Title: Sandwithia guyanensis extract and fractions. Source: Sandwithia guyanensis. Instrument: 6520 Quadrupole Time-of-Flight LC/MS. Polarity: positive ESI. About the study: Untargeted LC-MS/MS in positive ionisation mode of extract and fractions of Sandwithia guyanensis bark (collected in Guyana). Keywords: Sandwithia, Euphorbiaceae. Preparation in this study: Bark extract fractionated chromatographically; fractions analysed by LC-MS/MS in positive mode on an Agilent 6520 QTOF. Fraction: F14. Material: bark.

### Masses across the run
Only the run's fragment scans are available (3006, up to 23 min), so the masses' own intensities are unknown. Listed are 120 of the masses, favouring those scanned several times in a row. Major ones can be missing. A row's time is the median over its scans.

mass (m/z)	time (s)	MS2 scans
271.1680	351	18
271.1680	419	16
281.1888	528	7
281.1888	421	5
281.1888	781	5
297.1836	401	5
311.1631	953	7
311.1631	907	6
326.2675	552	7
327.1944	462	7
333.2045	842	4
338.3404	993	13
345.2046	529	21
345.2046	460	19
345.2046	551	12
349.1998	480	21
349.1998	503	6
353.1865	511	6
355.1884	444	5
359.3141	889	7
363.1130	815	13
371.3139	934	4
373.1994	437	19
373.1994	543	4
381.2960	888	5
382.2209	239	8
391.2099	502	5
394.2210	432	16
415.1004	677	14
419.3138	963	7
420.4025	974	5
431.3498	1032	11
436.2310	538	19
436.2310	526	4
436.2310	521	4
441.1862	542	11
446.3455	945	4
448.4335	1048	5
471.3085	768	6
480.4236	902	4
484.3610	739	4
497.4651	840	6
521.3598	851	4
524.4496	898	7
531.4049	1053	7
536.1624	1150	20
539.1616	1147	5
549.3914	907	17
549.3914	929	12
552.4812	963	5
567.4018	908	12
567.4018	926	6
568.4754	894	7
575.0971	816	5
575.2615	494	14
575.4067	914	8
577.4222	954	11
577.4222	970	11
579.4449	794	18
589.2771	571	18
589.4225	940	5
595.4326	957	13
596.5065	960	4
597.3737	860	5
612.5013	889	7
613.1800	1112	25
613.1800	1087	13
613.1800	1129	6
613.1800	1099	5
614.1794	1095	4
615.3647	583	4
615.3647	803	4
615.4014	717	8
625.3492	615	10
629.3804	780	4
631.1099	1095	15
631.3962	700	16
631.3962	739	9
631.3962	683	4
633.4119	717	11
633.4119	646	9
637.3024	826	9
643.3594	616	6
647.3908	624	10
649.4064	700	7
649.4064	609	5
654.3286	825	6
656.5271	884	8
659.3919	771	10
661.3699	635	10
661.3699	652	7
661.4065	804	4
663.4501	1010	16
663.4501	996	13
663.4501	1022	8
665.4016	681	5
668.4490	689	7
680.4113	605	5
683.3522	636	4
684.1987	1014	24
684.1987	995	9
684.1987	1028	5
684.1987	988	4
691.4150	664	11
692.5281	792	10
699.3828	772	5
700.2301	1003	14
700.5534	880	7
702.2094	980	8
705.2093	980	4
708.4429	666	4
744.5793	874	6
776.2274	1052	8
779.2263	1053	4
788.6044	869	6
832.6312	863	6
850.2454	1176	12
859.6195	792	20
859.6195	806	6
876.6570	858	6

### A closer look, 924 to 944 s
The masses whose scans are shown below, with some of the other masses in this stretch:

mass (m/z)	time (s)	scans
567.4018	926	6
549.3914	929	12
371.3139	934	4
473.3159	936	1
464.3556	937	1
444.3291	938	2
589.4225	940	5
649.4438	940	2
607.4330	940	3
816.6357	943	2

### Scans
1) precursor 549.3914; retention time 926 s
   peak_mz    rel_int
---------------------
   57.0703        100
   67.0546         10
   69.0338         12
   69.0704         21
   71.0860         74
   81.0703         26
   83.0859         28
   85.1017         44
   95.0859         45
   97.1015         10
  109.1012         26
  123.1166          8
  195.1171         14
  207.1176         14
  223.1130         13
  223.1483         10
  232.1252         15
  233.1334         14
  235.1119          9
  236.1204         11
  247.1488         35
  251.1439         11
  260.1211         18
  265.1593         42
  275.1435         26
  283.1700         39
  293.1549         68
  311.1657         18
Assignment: Ion formula probably C36H53O4+.
Fragment ions:
  57.0703 = C4H9+
  67.0546 = C5H7+
  69.0338 = C4H5O+
  69.0704 = C5H9+
  71.0860 = C5H11+
  81.0703 = C6H9+
  83.0859 = C6H11+
  85.1017 = C6H13+
  95.0859 = C7H11+
  97.1015 = C7H13+
  109.1012 = C8H13+
  123.1166 = C9H15+
  195.1171 = C15H15+
  207.1176 = C16H15+
  223.1483 = C17H19+
  232.1252 = C18H16+•
  233.1334 = C18H17+
  235.1119 = C17H15O+
  236.1204 = C17H16O+•
  247.1488 = C19H19+
  251.1439 = C18H19O+
  265.1593 = C19H21O+
  275.1435 = C20H19O+
  283.1700 = C19H23O2+
  293.1549 = C20H21O2+
  311.1657 = C20H23O3+

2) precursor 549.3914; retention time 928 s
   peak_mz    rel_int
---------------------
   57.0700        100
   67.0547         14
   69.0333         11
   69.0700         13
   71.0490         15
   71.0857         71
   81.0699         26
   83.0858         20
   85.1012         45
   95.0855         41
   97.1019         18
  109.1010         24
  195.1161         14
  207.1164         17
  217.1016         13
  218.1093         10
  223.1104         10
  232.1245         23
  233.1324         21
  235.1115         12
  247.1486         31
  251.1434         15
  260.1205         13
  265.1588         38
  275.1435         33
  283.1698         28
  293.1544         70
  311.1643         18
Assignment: Ion formula probably C36H53O4+.
Fragment ions:
  57.0700 = C4H9+
  67.0547 = C5H7+
  69.0333 = C4H5O+
  69.0700 = C5H9+
  71.0490 = C4H7O+
  71.0857 = C5H11+
  81.0699 = C6H9+
  83.0858 = C6H11+
  85.1012 = C6H13+
  95.0855 = C7H11+
  97.1019 = C7H13+
  109.1010 = C8H13+
  195.1161 = C15H15+
  207.1164 = C16H15+
  217.1016 = C17H13+
  232.1245 = C18H16+•
  233.1324 = C18H17+
  235.1115 = C17H15O+
  247.1486 = C19H19+
  251.1434 = C18H19O+
  260.1205 = C19H16O+•
  265.1588 = C19H21O+
  275.1435 = C20H19O+
  283.1698 = C19H23O2+
  293.1544 = C20H21O2+
  311.1643 = C20H23O3+

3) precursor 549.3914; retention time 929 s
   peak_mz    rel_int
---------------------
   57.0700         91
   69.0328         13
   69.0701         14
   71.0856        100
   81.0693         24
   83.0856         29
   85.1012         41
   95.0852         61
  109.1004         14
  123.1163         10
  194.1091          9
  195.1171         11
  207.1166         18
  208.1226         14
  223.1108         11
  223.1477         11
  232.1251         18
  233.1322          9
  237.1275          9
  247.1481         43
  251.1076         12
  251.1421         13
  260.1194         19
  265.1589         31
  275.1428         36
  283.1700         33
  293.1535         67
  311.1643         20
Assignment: Ion formula probably C36H53O4+.
Fragment ions:
  57.0700 = C4H9+
  69.0328 = C4H5O+
  69.0701 = C5H9+
  71.0856 = C5H11+
  81.0693 = C6H9+
  83.0856 = C6H11+
  85.1012 = C6H13+
  95.0852 = C7H11+
  109.1004 = C8H13+
  123.1163 = C9H15+
  195.1171 = C15H15+
  207.1166 = C16H15+
  223.1108 = C16H15O+
  223.1477 = C17H19+
  232.1251 = C18H16+•
  233.1322 = C18H17+
  237.1275 = C17H17O+
  247.1481 = C19H19+
  251.1076 = C17H15O2+
  251.1421 = C18H19O+
  260.1194 = C19H16O+•
  265.1589 = C19H21O+
  275.1428 = C20H19O+
  283.1700 = C19H23O2+
  293.1535 = C20H21O2+
  311.1643 = C20H23O3+

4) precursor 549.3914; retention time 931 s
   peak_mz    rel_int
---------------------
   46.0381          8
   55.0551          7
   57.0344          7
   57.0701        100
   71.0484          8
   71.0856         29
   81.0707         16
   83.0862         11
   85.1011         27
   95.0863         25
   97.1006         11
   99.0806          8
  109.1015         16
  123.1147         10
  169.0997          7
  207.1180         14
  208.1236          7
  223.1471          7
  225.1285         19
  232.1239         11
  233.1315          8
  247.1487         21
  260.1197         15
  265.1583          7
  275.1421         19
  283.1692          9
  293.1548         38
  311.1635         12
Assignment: Ion formula probably C36H53O4+.
Fragment ions:
  55.0551 = C4H7+
  57.0344 = C3H5O+
  57.0701 = C4H9+
  71.0484 = C4H7O+
  71.0856 = C5H11+
  81.0707 = C6H9+
  83.0862 = C6H11+
  85.1011 = C6H13+
  95.0863 = C7H11+
  97.1006 = C7H13+
  99.0806 = C6H11O+
  109.1015 = C8H13+
  225.1285 = C16H17O+
  232.1239 = C18H16+•
  247.1487 = C19H19+
  260.1197 = C19H16O+•
  265.1583 = C19H21O+
  275.1421 = C20H19O+
  283.1692 = C19H23O2+
  293.1548 = C20H21O2+
  311.1635 = C20H23O3+

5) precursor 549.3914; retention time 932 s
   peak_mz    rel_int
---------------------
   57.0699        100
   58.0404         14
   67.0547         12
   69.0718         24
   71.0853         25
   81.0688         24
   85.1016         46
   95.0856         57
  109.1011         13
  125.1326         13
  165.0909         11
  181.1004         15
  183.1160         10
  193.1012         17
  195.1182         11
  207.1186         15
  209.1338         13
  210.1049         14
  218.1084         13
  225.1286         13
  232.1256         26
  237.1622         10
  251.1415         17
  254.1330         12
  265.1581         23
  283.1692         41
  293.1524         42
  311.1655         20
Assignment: Ion formula probably C36H53O4+.
Fragment ions:
  57.0699 = C4H9+
  67.0547 = C5H7+
  71.0853 = C5H11+
  85.1016 = C6H13+
  95.0856 = C7H11+
  109.1011 = C8H13+
  125.1326 = C9H17+
  165.0909 = C10H13O2+
  181.1004 = C14H13+
  183.1160 = C14H15+
  193.1012 = C15H13+
  210.1049 = C15H14O+•
  218.1084 = C17H14+•
  232.1256 = C18H16+•
  265.1581 = C19H21O+
  283.1692 = C19H23O2+
  293.1524 = C20H21O2+
  311.1655 = C20H23O3+

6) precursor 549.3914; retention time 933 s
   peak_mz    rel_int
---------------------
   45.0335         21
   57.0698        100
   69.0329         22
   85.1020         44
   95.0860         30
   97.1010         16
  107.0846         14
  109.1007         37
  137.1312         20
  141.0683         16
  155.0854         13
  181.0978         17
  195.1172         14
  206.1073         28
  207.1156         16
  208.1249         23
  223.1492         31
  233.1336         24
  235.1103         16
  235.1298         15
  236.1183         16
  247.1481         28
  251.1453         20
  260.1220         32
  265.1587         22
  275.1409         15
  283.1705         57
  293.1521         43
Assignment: Ion formula probably C36H53O4+.
Fragment ions:
  45.0335 = C2H5O+
  57.0698 = C4H9+
  69.0329 = C4H5O+
  85.1020 = C6H13+
  95.0860 = C7H11+
  97.1010 = C7H13+
  107.0846 = C8H11+
  109.1007 = C8H13+
  155.0854 = C12H11+
  195.1172 = C15H15+
  208.1249 = C16H16+•
  223.1492 = C17H19+
  233.1336 = C18H17+
  247.1481 = C19H19+
  265.1587 = C19H21O+
  283.1705 = C19H23O2+

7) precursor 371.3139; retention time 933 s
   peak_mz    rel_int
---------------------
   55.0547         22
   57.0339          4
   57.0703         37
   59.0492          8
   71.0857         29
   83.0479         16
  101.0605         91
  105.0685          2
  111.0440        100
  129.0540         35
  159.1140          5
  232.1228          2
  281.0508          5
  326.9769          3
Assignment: Likely formula C22H42O4 ([M+H]+, ion C22H43O4+). Class: Fatty Acyls.
Fragment ions:
  55.0547 = C4H7+
  57.0339 = C3H5O+
  57.0703 = C4H9+
  59.0492 = C3H7O+
  71.0857 = C5H11+
  101.0605 = C5H9O2+
  111.0440 = C6H7O2+
  129.0540 = C6H9O3+

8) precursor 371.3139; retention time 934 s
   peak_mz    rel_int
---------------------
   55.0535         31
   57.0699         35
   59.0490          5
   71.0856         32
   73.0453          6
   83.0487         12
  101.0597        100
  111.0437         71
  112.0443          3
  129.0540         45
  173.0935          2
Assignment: Likely formula C22H42O4 ([M+H]+, ion C22H43O4+).
Fragment ions:
  55.0535 = C4H7+
  57.0699 = C4H9+
  59.0490 = C3H7O+
  71.0856 = C5H11+
  83.0487 = C5H7O+
  101.0597 = C5H9O2+
  111.0437 = C6H7O2+
  129.0540 = C6H9O3+

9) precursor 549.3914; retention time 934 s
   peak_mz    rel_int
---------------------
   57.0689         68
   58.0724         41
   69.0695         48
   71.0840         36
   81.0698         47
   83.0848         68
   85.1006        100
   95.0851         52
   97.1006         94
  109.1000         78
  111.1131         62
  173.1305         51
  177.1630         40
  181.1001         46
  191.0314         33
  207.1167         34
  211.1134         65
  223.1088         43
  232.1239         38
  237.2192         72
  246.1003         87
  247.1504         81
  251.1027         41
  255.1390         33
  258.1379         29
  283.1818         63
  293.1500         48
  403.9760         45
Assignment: Ion formula probably C36H53O4+. This scan alone may not settle the call.

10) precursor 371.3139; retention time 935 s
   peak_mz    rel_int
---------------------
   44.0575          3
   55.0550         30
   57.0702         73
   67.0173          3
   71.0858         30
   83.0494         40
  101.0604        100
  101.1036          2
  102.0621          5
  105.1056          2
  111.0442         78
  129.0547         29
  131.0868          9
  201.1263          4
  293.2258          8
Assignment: Likely formula C22H42O4 ([M+H]+, ion C22H43O4+). Class: Fatty Acyls.
Fragment ions:
  55.0550 = C4H7+
  57.0702 = C4H9+
  71.0858 = C5H11+
  83.0494 = C5H7O+
  101.0604 = C5H9O2+
  111.0442 = C6H7O2+
  129.0547 = C6H9O3+

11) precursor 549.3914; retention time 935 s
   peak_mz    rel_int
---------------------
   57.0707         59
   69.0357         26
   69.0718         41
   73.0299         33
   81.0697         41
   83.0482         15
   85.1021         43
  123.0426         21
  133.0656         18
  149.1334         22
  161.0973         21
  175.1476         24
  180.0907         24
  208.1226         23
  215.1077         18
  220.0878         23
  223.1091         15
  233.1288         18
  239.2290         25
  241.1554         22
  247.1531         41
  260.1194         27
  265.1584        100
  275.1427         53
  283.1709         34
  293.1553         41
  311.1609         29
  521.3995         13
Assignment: Ion formula probably C36H53O4+.
Fragment ions:
  57.0707 = C4H9+
  81.0697 = C6H9+
  83.0482 = C5H7O+
  85.1021 = C6H13+
  133.0656 = C9H9O+
  149.1334 = C11H17+
  175.1476 = C13H19+
  215.1077 = C14H15O2+
  220.0878 = C16H12O+•
  260.1194 = C19H16O+•
  265.1584 = C19H21O+
  275.1427 = C20H19O+
  521.3995 = C35H53O3+

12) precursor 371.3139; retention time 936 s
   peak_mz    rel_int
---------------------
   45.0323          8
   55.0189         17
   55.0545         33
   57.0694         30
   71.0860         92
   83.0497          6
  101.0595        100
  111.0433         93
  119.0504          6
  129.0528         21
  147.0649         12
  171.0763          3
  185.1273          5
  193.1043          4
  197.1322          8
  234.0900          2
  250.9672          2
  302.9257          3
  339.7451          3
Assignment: [M+H]+ of C22H42O4, probably Di(2-ethylhexyl) adipate, CCCCC(CC)COC(=O)CCCCC(=O)OCC(CC)CCCC. Class: Fatty Acyls.
Fragment ions:
  55.0189 = C3H3O+
  55.0545 = C4H7+
  57.0694 = C4H9+ (piece *CCCC)
  71.0860 = C5H11+
  83.0497 = C5H7O+
  101.0595 = C5H9O2+
  111.0433 = C6H7O2+
  147.0649 = C6H11O4+
Possible structures for C22H42O4 [M+H]+ (probability):
  Di(2-ethylhexyl) adipate, CCCCC(CC)COC(=O)CCCCC(=O)OCC(CC)CCCC: 84%
  not listed: 16%

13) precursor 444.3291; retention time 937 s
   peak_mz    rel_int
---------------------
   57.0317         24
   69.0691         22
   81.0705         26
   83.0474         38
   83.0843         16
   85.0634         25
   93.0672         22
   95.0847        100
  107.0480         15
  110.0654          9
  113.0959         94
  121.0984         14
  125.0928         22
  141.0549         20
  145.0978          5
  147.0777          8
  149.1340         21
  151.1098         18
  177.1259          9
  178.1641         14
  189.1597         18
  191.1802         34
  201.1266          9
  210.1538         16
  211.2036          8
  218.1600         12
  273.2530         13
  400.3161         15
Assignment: Ion formula probably C24H46NO6+.

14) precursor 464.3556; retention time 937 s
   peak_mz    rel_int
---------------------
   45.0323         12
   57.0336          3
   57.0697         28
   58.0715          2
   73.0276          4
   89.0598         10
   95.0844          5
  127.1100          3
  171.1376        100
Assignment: [M+NH4]+ of C24H46O7, probably Tetraethylene glycol di(2-ethylhexanoate), CCCCC(CC)C(=O)OCCOCCOCCOCCOC(=O)C(CC)CCCC.
Fragment ions:
  57.0697 = C4H9+ (piece *CCCC)
  73.0276 = C3H5O2+
  171.1376 = C10H19O2+ (piece *CCOC(=O)C(CC)CCCC)
Possible structures for C24H46O7 [M+NH4]+ (probability):
  Tetraethylene glycol di(2-ethylhexanoate), CCCCC(CC)C(=O)OCCOCCOCCOCCOC(=O)C(CC)CCCC: 89%
  not listed: 11%

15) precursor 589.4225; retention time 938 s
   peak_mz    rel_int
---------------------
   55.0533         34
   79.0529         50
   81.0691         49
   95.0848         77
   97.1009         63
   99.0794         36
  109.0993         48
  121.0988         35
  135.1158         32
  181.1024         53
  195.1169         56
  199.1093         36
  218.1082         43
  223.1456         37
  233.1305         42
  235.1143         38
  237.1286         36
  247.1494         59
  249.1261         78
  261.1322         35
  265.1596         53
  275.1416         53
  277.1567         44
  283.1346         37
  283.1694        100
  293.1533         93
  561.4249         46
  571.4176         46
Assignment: Ion formula probably C39H57O4+.

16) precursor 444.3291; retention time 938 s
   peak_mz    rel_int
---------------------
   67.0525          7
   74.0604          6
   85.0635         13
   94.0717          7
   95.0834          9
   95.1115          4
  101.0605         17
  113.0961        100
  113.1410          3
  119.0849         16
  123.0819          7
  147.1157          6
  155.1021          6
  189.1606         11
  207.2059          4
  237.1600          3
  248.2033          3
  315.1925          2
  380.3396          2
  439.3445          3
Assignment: Ion formula probably C24H46NO6+.
Fragment ions:
  74.0604 = C3H8NO+
  101.0605 = C5H9O2+
  113.0961 = C7H13O+
  119.0849 = C9H11+

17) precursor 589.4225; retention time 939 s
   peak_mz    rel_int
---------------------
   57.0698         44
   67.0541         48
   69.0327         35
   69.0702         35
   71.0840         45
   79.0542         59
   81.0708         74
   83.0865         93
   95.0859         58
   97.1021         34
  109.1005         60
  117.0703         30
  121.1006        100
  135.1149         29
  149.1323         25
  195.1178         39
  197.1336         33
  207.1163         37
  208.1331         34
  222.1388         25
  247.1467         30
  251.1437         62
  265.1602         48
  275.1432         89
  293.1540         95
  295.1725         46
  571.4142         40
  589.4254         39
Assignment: Ion formula probably C39H57O4+.
Fragment ions:
  57.0698 = C4H9+
  67.0541 = C5H7+
  69.0327 = C4H5O+
  69.0702 = C5H9+
  79.0542 = C6H7+
  81.0708 = C6H9+
  83.0865 = C6H11+
  95.0859 = C7H11+
  97.1021 = C7H13+
  109.1005 = C8H13+
  117.0703 = C9H9+
  121.1006 = C9H13+
  149.1323 = C11H17+
  195.1178 = C15H15+
  207.1163 = C16H15+
  251.1437 = C18H19O+
  275.1432 = C20H19O+
  293.1540 = C20H21O2+
  571.4142 = C39H55O3+
  589.4254 = precursor

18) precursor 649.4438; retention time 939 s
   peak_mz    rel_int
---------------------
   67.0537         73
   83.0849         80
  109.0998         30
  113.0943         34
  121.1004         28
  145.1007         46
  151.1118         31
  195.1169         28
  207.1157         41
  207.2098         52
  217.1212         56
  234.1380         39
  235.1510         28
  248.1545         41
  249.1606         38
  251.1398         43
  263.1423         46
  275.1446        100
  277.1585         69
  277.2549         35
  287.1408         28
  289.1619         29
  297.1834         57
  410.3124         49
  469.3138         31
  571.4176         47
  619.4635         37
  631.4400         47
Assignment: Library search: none. Formula: undetermined. Fragments with one fitting formula: 151.1118 C10H15O+, 145.1007 C11H13+, 83.0849 C6H11+, 67.0537 C5H7+.

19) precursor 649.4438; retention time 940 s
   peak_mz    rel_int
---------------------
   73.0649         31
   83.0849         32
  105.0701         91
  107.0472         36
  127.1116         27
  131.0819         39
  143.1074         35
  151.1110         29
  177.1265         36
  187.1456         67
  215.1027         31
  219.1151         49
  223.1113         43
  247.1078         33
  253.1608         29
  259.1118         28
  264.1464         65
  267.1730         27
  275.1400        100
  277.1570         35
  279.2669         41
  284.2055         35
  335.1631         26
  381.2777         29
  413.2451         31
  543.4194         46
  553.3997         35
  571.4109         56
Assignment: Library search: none. Formula: undetermined. Fragments with one fitting formula: 143.1074 C8H15O2+, 131.0819 C5H11N2O2+, 105.0701 C8H9+, 83.0849 C6H11+, 73.0649 C4H9O+.

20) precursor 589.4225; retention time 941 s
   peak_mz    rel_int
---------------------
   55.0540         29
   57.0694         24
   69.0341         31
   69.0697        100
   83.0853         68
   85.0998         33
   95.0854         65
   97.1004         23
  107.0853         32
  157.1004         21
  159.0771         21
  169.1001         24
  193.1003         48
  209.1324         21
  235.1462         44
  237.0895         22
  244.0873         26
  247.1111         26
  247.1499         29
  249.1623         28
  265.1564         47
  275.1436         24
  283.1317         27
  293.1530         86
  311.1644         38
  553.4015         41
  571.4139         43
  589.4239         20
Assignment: Ion formula probably C39H57O4+.
Fragment ions:
  55.0540 = C4H7+
  57.0694 = C4H9+
  69.0341 = C4H5O+
  69.0697 = C5H9+
  83.0853 = C6H11+
  95.0854 = C7H11+
  97.1004 = C7H13+
  107.0853 = C8H11+
  157.1004 = C12H13+
  193.1003 = C15H13+
  209.1324 = C16H17+
  244.0873 = C18H12O+•
  247.1111 = C18H15O+
  275.1436 = C20H19O+
  293.1530 = C20H21O2+
  311.1644 = C20H23O3+
  571.4139 = C39H55O3+
  589.4239 = precursor

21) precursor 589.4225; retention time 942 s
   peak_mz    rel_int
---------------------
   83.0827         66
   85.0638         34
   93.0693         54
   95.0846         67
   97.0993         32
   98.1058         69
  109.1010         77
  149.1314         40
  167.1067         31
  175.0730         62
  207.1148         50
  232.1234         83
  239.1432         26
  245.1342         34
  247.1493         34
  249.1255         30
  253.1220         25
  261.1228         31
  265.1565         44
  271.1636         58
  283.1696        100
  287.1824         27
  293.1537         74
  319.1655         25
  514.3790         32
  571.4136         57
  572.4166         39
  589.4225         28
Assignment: Ion formula probably C39H57O4+.

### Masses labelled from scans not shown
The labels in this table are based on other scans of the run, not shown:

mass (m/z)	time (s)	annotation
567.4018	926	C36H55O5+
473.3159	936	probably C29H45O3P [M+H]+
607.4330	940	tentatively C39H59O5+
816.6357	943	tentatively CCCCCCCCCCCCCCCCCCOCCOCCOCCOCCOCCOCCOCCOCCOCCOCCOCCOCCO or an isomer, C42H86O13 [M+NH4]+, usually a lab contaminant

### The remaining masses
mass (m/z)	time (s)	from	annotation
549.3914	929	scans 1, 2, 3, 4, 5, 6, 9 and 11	tentatively C36H53O4+
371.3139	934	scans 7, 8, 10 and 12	likely Di(2-ethylhexyl) adipate, C22H42O4 [M+H]+, usually a lab contaminant
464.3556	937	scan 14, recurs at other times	likely Tetraethylene glycol di(2-ethylhexanoate), C24H46O7 [M+NH4]+, usually a lab contaminant (perhaps background, or a peak's tail)
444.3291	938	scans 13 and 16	tentatively C24H46NO6+
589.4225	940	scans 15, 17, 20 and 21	tentatively C39H57O4+
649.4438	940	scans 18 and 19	unlabelled